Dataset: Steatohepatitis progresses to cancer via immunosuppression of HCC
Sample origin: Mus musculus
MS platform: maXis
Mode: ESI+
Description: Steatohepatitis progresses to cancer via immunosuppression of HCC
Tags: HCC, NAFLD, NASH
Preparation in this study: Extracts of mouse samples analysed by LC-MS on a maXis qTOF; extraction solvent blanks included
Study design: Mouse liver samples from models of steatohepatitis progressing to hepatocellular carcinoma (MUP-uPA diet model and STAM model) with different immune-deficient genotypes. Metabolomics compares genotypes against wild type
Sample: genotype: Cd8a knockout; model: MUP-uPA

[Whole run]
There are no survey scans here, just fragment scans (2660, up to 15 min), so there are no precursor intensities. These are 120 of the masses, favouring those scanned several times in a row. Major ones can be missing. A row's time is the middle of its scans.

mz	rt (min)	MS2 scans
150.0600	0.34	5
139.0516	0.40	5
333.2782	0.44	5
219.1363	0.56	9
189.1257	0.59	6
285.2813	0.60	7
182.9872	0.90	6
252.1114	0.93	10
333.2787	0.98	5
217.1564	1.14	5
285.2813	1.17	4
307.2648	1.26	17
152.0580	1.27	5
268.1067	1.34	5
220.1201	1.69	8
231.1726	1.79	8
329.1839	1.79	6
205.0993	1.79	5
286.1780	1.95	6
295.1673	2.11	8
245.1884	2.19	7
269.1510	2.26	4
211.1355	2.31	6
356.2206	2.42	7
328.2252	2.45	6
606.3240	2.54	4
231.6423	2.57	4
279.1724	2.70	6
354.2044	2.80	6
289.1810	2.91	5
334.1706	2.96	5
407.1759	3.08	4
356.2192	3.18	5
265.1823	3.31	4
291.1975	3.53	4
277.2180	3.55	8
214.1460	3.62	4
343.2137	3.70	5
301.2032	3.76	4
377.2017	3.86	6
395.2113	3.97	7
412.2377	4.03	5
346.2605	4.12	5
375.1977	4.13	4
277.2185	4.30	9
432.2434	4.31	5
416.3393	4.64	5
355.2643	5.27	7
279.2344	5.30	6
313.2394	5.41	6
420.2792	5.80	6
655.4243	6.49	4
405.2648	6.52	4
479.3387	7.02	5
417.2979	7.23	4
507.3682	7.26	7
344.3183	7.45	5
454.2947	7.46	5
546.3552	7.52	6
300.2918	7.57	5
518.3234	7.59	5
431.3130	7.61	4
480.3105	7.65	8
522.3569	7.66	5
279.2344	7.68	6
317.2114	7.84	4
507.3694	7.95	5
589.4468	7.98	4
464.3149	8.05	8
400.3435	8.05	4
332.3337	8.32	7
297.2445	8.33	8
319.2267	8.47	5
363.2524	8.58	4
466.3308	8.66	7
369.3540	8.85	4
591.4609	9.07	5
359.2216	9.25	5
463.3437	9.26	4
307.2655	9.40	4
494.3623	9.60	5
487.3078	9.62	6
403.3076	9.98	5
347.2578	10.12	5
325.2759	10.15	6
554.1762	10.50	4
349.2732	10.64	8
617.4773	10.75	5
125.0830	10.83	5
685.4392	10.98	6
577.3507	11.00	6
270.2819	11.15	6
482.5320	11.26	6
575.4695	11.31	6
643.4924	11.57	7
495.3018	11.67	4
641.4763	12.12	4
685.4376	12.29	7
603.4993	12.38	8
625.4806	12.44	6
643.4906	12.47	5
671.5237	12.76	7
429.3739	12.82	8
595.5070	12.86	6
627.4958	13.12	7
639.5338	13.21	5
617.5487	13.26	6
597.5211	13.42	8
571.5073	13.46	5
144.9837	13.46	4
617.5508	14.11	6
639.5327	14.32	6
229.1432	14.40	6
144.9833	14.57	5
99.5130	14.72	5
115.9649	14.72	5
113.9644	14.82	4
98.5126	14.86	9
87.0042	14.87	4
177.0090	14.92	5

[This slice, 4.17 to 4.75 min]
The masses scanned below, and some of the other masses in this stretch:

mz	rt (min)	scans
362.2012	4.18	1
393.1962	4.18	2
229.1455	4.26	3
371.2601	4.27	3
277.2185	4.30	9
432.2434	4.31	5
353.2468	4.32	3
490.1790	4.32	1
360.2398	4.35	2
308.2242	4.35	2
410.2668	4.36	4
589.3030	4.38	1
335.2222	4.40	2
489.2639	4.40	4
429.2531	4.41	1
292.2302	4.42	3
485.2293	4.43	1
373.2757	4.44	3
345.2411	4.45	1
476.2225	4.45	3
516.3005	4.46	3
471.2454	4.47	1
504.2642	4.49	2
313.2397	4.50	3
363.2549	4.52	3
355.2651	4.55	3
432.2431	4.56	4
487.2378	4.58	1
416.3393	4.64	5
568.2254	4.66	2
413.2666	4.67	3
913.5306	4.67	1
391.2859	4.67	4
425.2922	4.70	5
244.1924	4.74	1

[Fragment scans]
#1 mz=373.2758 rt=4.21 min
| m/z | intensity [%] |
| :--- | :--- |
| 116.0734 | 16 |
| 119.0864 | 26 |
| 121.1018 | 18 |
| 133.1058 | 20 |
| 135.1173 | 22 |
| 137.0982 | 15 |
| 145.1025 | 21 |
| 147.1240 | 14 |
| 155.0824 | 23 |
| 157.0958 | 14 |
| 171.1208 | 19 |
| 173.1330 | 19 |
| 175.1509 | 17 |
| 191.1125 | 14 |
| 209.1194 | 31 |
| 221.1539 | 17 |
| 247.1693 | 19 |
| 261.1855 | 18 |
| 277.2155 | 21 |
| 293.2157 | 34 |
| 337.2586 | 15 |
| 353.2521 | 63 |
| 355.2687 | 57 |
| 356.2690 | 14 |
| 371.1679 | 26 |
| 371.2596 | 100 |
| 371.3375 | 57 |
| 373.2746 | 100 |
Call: The ion is C24H37O3+. A better scan would help confirm this.

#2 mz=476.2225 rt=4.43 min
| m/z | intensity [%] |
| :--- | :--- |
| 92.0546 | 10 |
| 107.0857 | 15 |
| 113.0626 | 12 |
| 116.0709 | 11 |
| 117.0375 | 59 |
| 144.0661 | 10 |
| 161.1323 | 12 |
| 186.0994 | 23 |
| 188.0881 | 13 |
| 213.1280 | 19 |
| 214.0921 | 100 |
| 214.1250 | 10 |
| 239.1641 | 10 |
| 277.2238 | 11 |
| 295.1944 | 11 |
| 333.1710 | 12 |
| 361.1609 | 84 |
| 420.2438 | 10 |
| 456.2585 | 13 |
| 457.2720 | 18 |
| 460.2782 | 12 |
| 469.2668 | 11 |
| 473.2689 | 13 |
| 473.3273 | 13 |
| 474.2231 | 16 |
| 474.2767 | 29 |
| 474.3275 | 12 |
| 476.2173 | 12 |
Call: Small ions: 116.0709 C5H10NO2+, 107.0857 C8H11+.

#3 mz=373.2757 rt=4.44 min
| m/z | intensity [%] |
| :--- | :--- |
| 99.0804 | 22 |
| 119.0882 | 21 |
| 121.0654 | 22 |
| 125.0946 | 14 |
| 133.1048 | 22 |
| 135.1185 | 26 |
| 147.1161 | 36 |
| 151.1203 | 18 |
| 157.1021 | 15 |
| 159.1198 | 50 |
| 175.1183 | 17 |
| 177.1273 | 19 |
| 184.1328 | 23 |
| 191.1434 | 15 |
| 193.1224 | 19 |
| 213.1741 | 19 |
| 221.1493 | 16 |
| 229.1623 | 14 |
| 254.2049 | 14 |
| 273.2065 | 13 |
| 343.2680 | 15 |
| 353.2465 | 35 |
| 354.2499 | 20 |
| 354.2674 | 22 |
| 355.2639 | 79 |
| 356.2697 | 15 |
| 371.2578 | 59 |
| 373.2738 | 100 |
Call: Ion formula probably C24H37O3+.

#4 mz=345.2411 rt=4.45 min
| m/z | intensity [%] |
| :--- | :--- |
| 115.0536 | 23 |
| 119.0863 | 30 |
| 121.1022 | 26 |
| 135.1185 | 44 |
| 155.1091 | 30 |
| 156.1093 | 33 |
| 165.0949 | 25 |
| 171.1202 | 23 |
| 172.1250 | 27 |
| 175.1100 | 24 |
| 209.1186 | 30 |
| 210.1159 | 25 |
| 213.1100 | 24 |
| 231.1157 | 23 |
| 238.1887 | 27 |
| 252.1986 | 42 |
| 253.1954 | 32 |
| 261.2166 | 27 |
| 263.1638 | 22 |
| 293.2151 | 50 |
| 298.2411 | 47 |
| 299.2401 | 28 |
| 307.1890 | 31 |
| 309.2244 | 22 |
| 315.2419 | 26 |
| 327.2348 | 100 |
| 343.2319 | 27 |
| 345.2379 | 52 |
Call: Ion formula probably C22H33O3+. Some main peaks are unassigned, so the spectrum may be mixed.

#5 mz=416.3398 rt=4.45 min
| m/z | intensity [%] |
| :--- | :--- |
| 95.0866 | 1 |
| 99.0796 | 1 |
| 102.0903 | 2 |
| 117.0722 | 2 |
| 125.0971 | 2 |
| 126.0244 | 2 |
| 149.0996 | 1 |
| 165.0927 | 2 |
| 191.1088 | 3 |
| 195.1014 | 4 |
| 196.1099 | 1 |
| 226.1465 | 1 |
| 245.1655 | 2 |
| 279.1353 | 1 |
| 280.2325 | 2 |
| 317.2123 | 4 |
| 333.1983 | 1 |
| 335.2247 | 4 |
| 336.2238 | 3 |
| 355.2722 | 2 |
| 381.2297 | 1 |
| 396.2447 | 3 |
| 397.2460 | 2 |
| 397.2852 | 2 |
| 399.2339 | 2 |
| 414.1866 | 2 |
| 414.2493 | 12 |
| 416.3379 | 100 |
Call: Small ions: 95.0866 C7H11+.

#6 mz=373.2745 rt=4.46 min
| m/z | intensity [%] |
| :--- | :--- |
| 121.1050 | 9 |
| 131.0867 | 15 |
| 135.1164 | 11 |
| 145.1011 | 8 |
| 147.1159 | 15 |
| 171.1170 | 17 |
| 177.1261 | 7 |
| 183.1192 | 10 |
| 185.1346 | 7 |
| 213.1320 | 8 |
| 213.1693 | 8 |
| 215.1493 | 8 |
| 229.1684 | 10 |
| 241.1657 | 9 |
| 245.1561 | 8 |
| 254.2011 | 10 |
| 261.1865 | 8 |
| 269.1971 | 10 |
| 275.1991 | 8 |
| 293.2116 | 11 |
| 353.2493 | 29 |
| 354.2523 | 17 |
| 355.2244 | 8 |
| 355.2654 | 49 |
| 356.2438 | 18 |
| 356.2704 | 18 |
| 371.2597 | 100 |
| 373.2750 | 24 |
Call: Ion formula probably C24H37O3+. (p = 0.81).
Fragment ions: m/z 131.0867 C10H11+ | m/z 135.1164 C10H15+ | m/z 145.1011 C11H13+ | m/z 147.1159 C11H15+ | m/z 171.1170 C13H15+ | m/z 177.1261 C12H17O+ | m/z 261.1865 C17H25O2+ | m/z 275.1991 C18H27O2+ (loss of C6H10O) | m/z 293.2116 C18H29O3+ (loss of C6H8) | m/z 355.2654 C24H35O2+ (loss of H2O) | m/z 373.2750 precursor

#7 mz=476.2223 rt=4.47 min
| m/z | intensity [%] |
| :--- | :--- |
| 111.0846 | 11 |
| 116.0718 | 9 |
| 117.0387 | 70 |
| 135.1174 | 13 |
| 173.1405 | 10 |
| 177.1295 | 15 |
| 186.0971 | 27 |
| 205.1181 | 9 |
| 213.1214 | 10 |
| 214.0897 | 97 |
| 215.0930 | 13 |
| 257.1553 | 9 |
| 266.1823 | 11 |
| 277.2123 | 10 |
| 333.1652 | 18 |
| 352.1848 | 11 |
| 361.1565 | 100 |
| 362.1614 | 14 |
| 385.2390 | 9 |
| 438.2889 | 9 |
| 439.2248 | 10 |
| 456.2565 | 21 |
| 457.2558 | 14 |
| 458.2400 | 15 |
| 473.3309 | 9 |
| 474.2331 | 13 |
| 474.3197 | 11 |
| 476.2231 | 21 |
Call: Small ions: 135.1174 C10H15+, 116.0718 C5H10NO2+.

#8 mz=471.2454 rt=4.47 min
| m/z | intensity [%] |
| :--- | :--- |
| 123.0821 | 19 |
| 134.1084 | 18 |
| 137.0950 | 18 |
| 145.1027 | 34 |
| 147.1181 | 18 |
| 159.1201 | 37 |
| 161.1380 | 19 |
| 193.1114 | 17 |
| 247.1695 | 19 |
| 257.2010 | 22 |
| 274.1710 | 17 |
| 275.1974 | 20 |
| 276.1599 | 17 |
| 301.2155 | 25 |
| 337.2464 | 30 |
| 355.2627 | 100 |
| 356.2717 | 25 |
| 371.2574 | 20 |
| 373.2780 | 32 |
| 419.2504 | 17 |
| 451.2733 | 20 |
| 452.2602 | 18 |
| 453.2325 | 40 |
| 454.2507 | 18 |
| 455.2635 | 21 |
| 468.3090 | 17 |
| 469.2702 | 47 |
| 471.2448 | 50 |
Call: Ion formula probably C24H39O7S+. A better scan would help confirm this. (p = 0.82).
Fragment ions: m/z 137.0950 C9H13O+ | m/z 147.1181 C11H15+ | m/z 159.1201 C9H19S+ | m/z 247.1695 C16H23O2+ | m/z 275.1974 C18H27O2+ | m/z 301.2155 C20H29O2+ | m/z 355.2627 C21H39O2S+ | m/z 453.2325 C24H37O6S+ (loss of H2O) | m/z 471.2448 precursor

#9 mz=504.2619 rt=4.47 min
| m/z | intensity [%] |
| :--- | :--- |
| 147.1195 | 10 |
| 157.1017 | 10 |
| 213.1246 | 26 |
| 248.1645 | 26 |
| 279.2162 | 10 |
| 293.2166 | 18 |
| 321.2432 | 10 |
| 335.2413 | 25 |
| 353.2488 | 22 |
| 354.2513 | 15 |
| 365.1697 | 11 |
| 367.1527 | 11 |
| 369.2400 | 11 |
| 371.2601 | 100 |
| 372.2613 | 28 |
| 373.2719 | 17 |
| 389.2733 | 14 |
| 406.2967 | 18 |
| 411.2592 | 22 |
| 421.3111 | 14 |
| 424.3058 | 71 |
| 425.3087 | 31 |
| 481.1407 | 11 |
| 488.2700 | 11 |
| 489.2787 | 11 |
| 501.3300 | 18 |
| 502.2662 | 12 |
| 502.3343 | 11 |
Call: Ion formula probably C24H42NO8S+. (p = 0.57).
Fragment ions: m/z 147.1195 C8H19S+ | m/z 157.1017 C12H13+ | m/z 248.1645 C15H22NO2+ | m/z 353.2488 C21H37O2S+ | m/z 354.2513 C16H36NO7+ | m/z 371.2601 C21H39O3S+ | m/z 389.2733 C21H41O4S+ | m/z 406.2967 C24H40NO4+ (loss of H2O4S) | m/z 411.2592 C23H39O4S+ (loss of CH3NO4) | m/z 424.3058 C24H42NO5+ (loss of SO3)

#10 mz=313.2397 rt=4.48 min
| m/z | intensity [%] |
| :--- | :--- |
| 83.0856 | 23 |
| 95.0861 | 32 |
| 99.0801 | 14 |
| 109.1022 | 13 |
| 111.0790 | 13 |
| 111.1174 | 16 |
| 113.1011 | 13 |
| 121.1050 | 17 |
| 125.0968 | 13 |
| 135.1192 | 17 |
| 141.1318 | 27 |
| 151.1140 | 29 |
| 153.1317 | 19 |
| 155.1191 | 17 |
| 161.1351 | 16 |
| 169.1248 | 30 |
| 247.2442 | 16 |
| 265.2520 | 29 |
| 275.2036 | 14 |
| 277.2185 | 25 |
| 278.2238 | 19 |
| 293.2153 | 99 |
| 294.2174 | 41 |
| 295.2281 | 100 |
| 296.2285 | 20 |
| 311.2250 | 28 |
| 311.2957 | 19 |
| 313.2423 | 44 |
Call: Ion formula probably C18H33O4+. A better scan would help confirm this.

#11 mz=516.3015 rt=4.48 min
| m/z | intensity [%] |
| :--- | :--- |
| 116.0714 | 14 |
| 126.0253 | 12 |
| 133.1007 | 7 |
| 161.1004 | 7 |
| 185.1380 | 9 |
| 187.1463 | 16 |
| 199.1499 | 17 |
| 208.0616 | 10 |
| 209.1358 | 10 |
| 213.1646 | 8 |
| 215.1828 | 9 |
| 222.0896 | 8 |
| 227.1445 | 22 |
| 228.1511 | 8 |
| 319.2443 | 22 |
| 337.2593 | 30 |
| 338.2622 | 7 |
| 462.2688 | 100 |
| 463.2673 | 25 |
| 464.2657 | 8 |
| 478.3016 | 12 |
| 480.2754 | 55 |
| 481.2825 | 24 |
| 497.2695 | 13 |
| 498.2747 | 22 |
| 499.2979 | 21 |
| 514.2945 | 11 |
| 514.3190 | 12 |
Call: Likely Taurocholic acid, CC(CCC(=O)NCCS(=O)(=O)O)C1CCC2C3C(O)CC4CC(O)CCC4(C)C3CC(O)C12C or a close isomer (C26H45NO7S, [M+H]+). (p = 0.81). Likely class: Steroids and steroid derivatives.
Fragment ions: m/z 116.0714 C5H10NO2+ | m/z 133.1007 C10H13+ | m/z 161.1004 C8H17OS+ | m/z 187.1463 C14H19+ | m/z 209.1358 C13H21S+ | m/z 215.1828 C13H27S+ | m/z 222.0896 C15H12NO+ | m/z 337.2593 C17H37O6+ | m/z 462.2688 C26H40NO4S+ (loss of 3 H2O) | m/z 463.2673 C23H43O7S+ (loss of C3H3N) | m/z 464.2657 C22H42NO7S+ (loss of C4H4) | m/z 480.2754 C26H42NO5S+ (loss of 2 H2O)
Possible structures for C26H45NO7S [M+H]+ (probability): Taurocholic acid, CC(CCC(=O)NCCS(=O)(=O)O)C1CCC2C3C(O)CC4CC(O)CCC4(C)C3CC(O)C12C: 0.19 | CC(CCC(=O)NCCS(=O)(=O)O)C1CCC2C3(O)CCC4CC(O)CCC4(C)C3CC(O)C12C: 0.07 | something else: 0.74

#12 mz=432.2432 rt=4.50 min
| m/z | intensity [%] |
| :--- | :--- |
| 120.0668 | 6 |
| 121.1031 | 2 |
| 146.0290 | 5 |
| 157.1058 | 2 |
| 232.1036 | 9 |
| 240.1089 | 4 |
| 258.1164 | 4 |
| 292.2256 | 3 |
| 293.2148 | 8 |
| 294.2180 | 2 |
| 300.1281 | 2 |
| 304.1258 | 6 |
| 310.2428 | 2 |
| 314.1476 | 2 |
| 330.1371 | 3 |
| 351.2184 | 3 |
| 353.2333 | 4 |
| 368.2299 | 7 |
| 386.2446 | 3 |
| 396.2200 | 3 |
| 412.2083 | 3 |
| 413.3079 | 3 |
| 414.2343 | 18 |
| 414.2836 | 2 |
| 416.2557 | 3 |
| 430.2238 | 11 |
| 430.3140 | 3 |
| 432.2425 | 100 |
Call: Ion formula probably C21H35N3NaO5+. Another ion of the same compound would help confirm this. (p = 0.63).
Fragment ions: m/z 120.0668 C4H10NO3+ | m/z 232.1036 C10H15N3NaO2+ | m/z 240.1089 C12H15N3NaO+ | m/z 304.1258 C13H19N3NaO4+ | m/z 314.1476 C15H21N3NaO3+ | m/z 351.2184 C20H31O5+ (loss of CH4N3Na) | m/z 368.2299 C20H31N3NaO2+ (loss of CH2O2 + H2O) | m/z 386.2446 C20H33N3NaO3+ (loss of CH2O2) | m/z 414.2343 C21H33N3NaO4+ (loss of H2O) | m/z 432.2425 precursor

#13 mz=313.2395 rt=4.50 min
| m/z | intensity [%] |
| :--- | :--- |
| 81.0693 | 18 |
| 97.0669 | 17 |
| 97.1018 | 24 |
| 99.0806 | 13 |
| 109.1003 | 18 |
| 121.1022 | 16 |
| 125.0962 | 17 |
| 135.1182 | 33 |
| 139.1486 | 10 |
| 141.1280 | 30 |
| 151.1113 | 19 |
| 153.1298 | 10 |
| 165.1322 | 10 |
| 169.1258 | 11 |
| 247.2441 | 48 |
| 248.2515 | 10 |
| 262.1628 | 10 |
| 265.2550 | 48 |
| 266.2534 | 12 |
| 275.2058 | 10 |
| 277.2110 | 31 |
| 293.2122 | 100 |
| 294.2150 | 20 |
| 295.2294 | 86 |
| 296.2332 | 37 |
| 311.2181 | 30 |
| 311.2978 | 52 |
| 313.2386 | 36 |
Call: Ion formula probably C18H33O4+. A better scan would help confirm this.

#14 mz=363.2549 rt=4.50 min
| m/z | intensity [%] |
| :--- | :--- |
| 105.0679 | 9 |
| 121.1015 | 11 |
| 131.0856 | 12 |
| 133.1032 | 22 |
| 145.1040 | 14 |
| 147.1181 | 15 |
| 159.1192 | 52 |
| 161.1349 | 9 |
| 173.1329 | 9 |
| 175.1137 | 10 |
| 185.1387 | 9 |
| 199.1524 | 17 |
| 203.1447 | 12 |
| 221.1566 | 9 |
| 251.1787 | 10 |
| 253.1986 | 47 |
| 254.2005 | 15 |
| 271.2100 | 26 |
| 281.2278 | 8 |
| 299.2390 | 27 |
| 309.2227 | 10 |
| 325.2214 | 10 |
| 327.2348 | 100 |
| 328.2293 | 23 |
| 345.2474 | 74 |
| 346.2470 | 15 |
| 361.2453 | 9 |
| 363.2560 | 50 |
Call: The ion is C22H35O4+. A better scan would help confirm this.

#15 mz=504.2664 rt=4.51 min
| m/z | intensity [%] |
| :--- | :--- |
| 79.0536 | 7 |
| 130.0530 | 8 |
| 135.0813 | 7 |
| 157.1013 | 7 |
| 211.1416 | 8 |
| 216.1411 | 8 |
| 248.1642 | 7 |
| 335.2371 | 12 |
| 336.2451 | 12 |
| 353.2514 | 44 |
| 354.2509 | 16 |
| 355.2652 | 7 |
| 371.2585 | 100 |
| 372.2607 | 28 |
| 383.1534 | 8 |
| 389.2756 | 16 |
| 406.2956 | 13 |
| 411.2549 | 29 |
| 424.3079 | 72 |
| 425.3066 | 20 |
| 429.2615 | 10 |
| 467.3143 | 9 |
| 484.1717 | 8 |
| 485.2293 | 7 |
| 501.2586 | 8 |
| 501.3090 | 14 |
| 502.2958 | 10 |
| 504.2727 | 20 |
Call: Ion formula probably C24H42NO8S+. A better scan would help confirm this. (p = 0.78).
Fragment ions: m/z 79.0536 C6H7+ | m/z 135.0813 C9H11O+ | m/z 157.1013 C12H13+ | m/z 216.1411 C11H22NOS+ | m/z 248.1642 C15H22NO2+ | m/z 335.2371 C21H35OS+ | m/z 354.2509 C16H36NO7+ | m/z 355.2652 C21H39O2S+ | m/z 371.2585 C21H39O3S+ | m/z 406.2956 C24H40NO4+ (loss of H2O4S) | m/z 411.2549 C23H39O4S+ (loss of CH3NO4) | m/z 424.3079 C24H42NO5+ (loss of SO3)

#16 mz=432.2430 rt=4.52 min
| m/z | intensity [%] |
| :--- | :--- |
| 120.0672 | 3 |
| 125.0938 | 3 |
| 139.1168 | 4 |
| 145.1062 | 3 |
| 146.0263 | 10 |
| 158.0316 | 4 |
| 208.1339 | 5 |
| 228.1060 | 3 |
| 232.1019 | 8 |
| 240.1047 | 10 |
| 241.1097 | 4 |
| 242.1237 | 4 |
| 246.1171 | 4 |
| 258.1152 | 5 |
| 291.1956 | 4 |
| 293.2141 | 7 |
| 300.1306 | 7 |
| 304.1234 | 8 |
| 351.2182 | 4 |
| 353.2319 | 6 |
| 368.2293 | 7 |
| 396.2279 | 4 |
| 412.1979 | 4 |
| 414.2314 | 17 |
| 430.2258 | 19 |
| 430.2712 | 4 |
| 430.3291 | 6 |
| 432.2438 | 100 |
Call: Ion formula probably C21H35N3NaO5+. Another ion of the same compound would help confirm this. (p = 0.63).
Fragment ions: m/z 125.0938 C6H14NaO+ | m/z 158.0316 C6H5N3NaO+ | m/z 208.1339 C12H18NO2+ | m/z 300.1306 C14H19N3NaO3+ | m/z 304.1234 C13H19N3NaO4+ | m/z 351.2182 C20H31O5+ (loss of CH4N3Na) | m/z 368.2293 C20H31N3NaO2+ (loss of CH2O2 + H2O) | m/z 414.2314 C21H33N3NaO4+ (loss of H2O) | m/z 432.2438 precursor

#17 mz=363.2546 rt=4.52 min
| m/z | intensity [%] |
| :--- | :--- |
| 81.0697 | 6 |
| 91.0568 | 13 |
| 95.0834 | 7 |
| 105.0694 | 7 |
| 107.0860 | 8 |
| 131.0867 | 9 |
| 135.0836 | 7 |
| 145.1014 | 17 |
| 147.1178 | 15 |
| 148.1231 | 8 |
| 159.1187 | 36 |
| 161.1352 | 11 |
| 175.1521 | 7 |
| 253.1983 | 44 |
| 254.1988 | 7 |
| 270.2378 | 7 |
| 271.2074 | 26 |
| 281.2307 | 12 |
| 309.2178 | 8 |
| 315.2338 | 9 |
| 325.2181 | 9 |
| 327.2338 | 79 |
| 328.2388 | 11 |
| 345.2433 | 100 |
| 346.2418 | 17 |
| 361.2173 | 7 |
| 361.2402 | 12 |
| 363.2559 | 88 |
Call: C22H35O4+; most likely C22H34O4 as [M+H]+. No structure assigned. (p = 0.78). Likely class: Steroids and steroid derivatives.
Fragment ions: m/z 81.0697 C6H9+ | m/z 105.0694 C8H9+ | m/z 107.0860 C8H11+ | m/z 131.0867 C10H11+ | m/z 145.1014 C11H13+ | m/z 147.1178 C11H15+ | m/z 271.2074 C19H27O+ (loss of C3H8O3) | m/z 309.2178 C22H29O+ (loss of 3 H2O) | m/z 315.2338 C21H31O2+ (loss of CH4O2) | m/z 327.2338 C22H31O2+ (loss of 2 H2O) | m/z 345.2433 C22H33O3+ (loss of H2O) | m/z 363.2559 precursor
Possible structures (probability): Dinorhyocholic acid, CC(C(=O)O)C1CCC2C3C(O)C(O)C4CC(O)CCC4(C)C3CCC12C as [M+H-H2O]+: 0.12 | CC1C(=O)OC2CC3C4CCC5CC(O)C(O)CC5(C)C4CCC3(C)C21 as [M+H]+: 0.09 | CC(C(=O)O)C1CCC2C3CCC4CC(O)CCC4(C)C3C(=O)CC12C as [M+H]+: 0.08 | Dinoravicholic acid, CC(C(=O)O)C1C(O)CC2C3C(O)CC4CC(O)CCC4(C)C3CCC21C as [M+H-H2O]+: 0.07 | something else: 0.64

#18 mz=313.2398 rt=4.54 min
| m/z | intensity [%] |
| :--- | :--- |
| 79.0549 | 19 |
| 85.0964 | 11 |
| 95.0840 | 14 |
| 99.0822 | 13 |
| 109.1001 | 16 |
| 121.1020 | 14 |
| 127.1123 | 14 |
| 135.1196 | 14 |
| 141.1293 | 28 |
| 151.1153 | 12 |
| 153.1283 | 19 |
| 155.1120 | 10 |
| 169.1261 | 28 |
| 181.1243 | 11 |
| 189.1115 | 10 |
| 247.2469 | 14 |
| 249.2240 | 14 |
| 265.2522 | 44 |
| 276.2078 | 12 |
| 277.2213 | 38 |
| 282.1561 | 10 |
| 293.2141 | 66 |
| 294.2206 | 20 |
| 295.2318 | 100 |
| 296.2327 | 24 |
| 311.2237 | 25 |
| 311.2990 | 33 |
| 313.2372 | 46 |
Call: The ion is C18H33O4+. A better scan would help confirm this.

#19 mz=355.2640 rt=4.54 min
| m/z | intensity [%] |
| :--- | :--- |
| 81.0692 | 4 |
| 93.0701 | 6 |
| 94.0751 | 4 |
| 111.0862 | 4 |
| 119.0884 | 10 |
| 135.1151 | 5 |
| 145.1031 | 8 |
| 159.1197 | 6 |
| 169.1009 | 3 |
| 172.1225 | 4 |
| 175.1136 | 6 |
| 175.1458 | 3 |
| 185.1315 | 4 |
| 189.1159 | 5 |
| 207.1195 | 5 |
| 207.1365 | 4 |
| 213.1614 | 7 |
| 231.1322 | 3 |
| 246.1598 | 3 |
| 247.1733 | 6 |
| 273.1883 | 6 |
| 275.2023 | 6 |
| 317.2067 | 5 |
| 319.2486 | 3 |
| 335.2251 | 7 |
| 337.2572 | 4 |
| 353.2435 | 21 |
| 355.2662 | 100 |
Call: Ion formula probably C24H35O2+.

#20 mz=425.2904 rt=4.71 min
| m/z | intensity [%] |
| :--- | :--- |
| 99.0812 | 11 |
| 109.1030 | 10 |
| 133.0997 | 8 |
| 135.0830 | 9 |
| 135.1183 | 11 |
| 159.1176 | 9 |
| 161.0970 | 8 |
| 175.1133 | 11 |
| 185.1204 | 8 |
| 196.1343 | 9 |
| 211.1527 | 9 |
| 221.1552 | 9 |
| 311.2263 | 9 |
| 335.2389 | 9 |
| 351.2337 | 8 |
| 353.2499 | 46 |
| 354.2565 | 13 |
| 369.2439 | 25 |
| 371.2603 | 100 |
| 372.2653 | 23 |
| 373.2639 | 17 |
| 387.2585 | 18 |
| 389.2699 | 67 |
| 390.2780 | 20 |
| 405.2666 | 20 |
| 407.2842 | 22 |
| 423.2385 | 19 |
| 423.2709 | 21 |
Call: C24H41O6+; most likely C24H40O6 as [M+H]+. No structure assigned. (p = 0.94). Likely class: Steroids and steroid derivatives.
Fragment ions: m/z 99.0812 C6H11O+ | m/z 133.0997 C10H13+ | m/z 135.1183 C10H15+ | m/z 159.1176 C12H15+ | m/z 161.0970 C11H13O+ | m/z 175.1133 C12H15O+ | m/z 221.1552 C14H21O2+ | m/z 353.2499 C24H33O2+ | m/z 371.2603 C24H35O3+ (loss of 3 H2O) | m/z 389.2699 C24H37O4+ (loss of 2 H2O)

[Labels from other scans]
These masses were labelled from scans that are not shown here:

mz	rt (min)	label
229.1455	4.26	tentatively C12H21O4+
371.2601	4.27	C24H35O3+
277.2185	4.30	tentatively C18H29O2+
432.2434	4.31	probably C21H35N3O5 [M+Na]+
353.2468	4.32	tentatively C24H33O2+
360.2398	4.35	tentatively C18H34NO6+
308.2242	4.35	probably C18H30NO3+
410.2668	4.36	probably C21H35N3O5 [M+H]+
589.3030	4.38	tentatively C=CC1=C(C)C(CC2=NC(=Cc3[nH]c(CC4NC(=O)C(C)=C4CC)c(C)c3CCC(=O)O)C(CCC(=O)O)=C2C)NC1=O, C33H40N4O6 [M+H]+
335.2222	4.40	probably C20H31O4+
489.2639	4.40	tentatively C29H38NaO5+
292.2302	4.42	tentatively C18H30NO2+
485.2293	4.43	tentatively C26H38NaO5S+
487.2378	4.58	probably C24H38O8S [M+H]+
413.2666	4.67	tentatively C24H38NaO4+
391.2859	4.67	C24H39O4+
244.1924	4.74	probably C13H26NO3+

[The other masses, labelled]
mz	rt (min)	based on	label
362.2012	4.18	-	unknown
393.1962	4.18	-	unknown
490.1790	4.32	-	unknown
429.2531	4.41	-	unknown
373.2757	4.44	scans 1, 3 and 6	probably C24H37O3+
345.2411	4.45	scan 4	tentatively C22H33O3+ (the spectrum may be mixed)
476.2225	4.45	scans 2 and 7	unknown
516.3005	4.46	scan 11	likely Taurocholic acid or an isomer, C26H45NO7S [M+H]+
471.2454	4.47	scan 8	tentatively C24H39O7S+
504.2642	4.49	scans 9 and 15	tentatively C24H42NO8S+
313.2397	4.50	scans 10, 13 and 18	tentatively C18H33O4+
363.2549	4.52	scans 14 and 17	probably C22H34O4 [M+H]+
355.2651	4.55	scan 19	tentatively C24H35O2+
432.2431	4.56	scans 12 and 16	tentatively C21H35N3NaO5+
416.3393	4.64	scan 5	unknown
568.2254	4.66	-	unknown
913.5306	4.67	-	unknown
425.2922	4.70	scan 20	probably C24H40O6 [M+H]+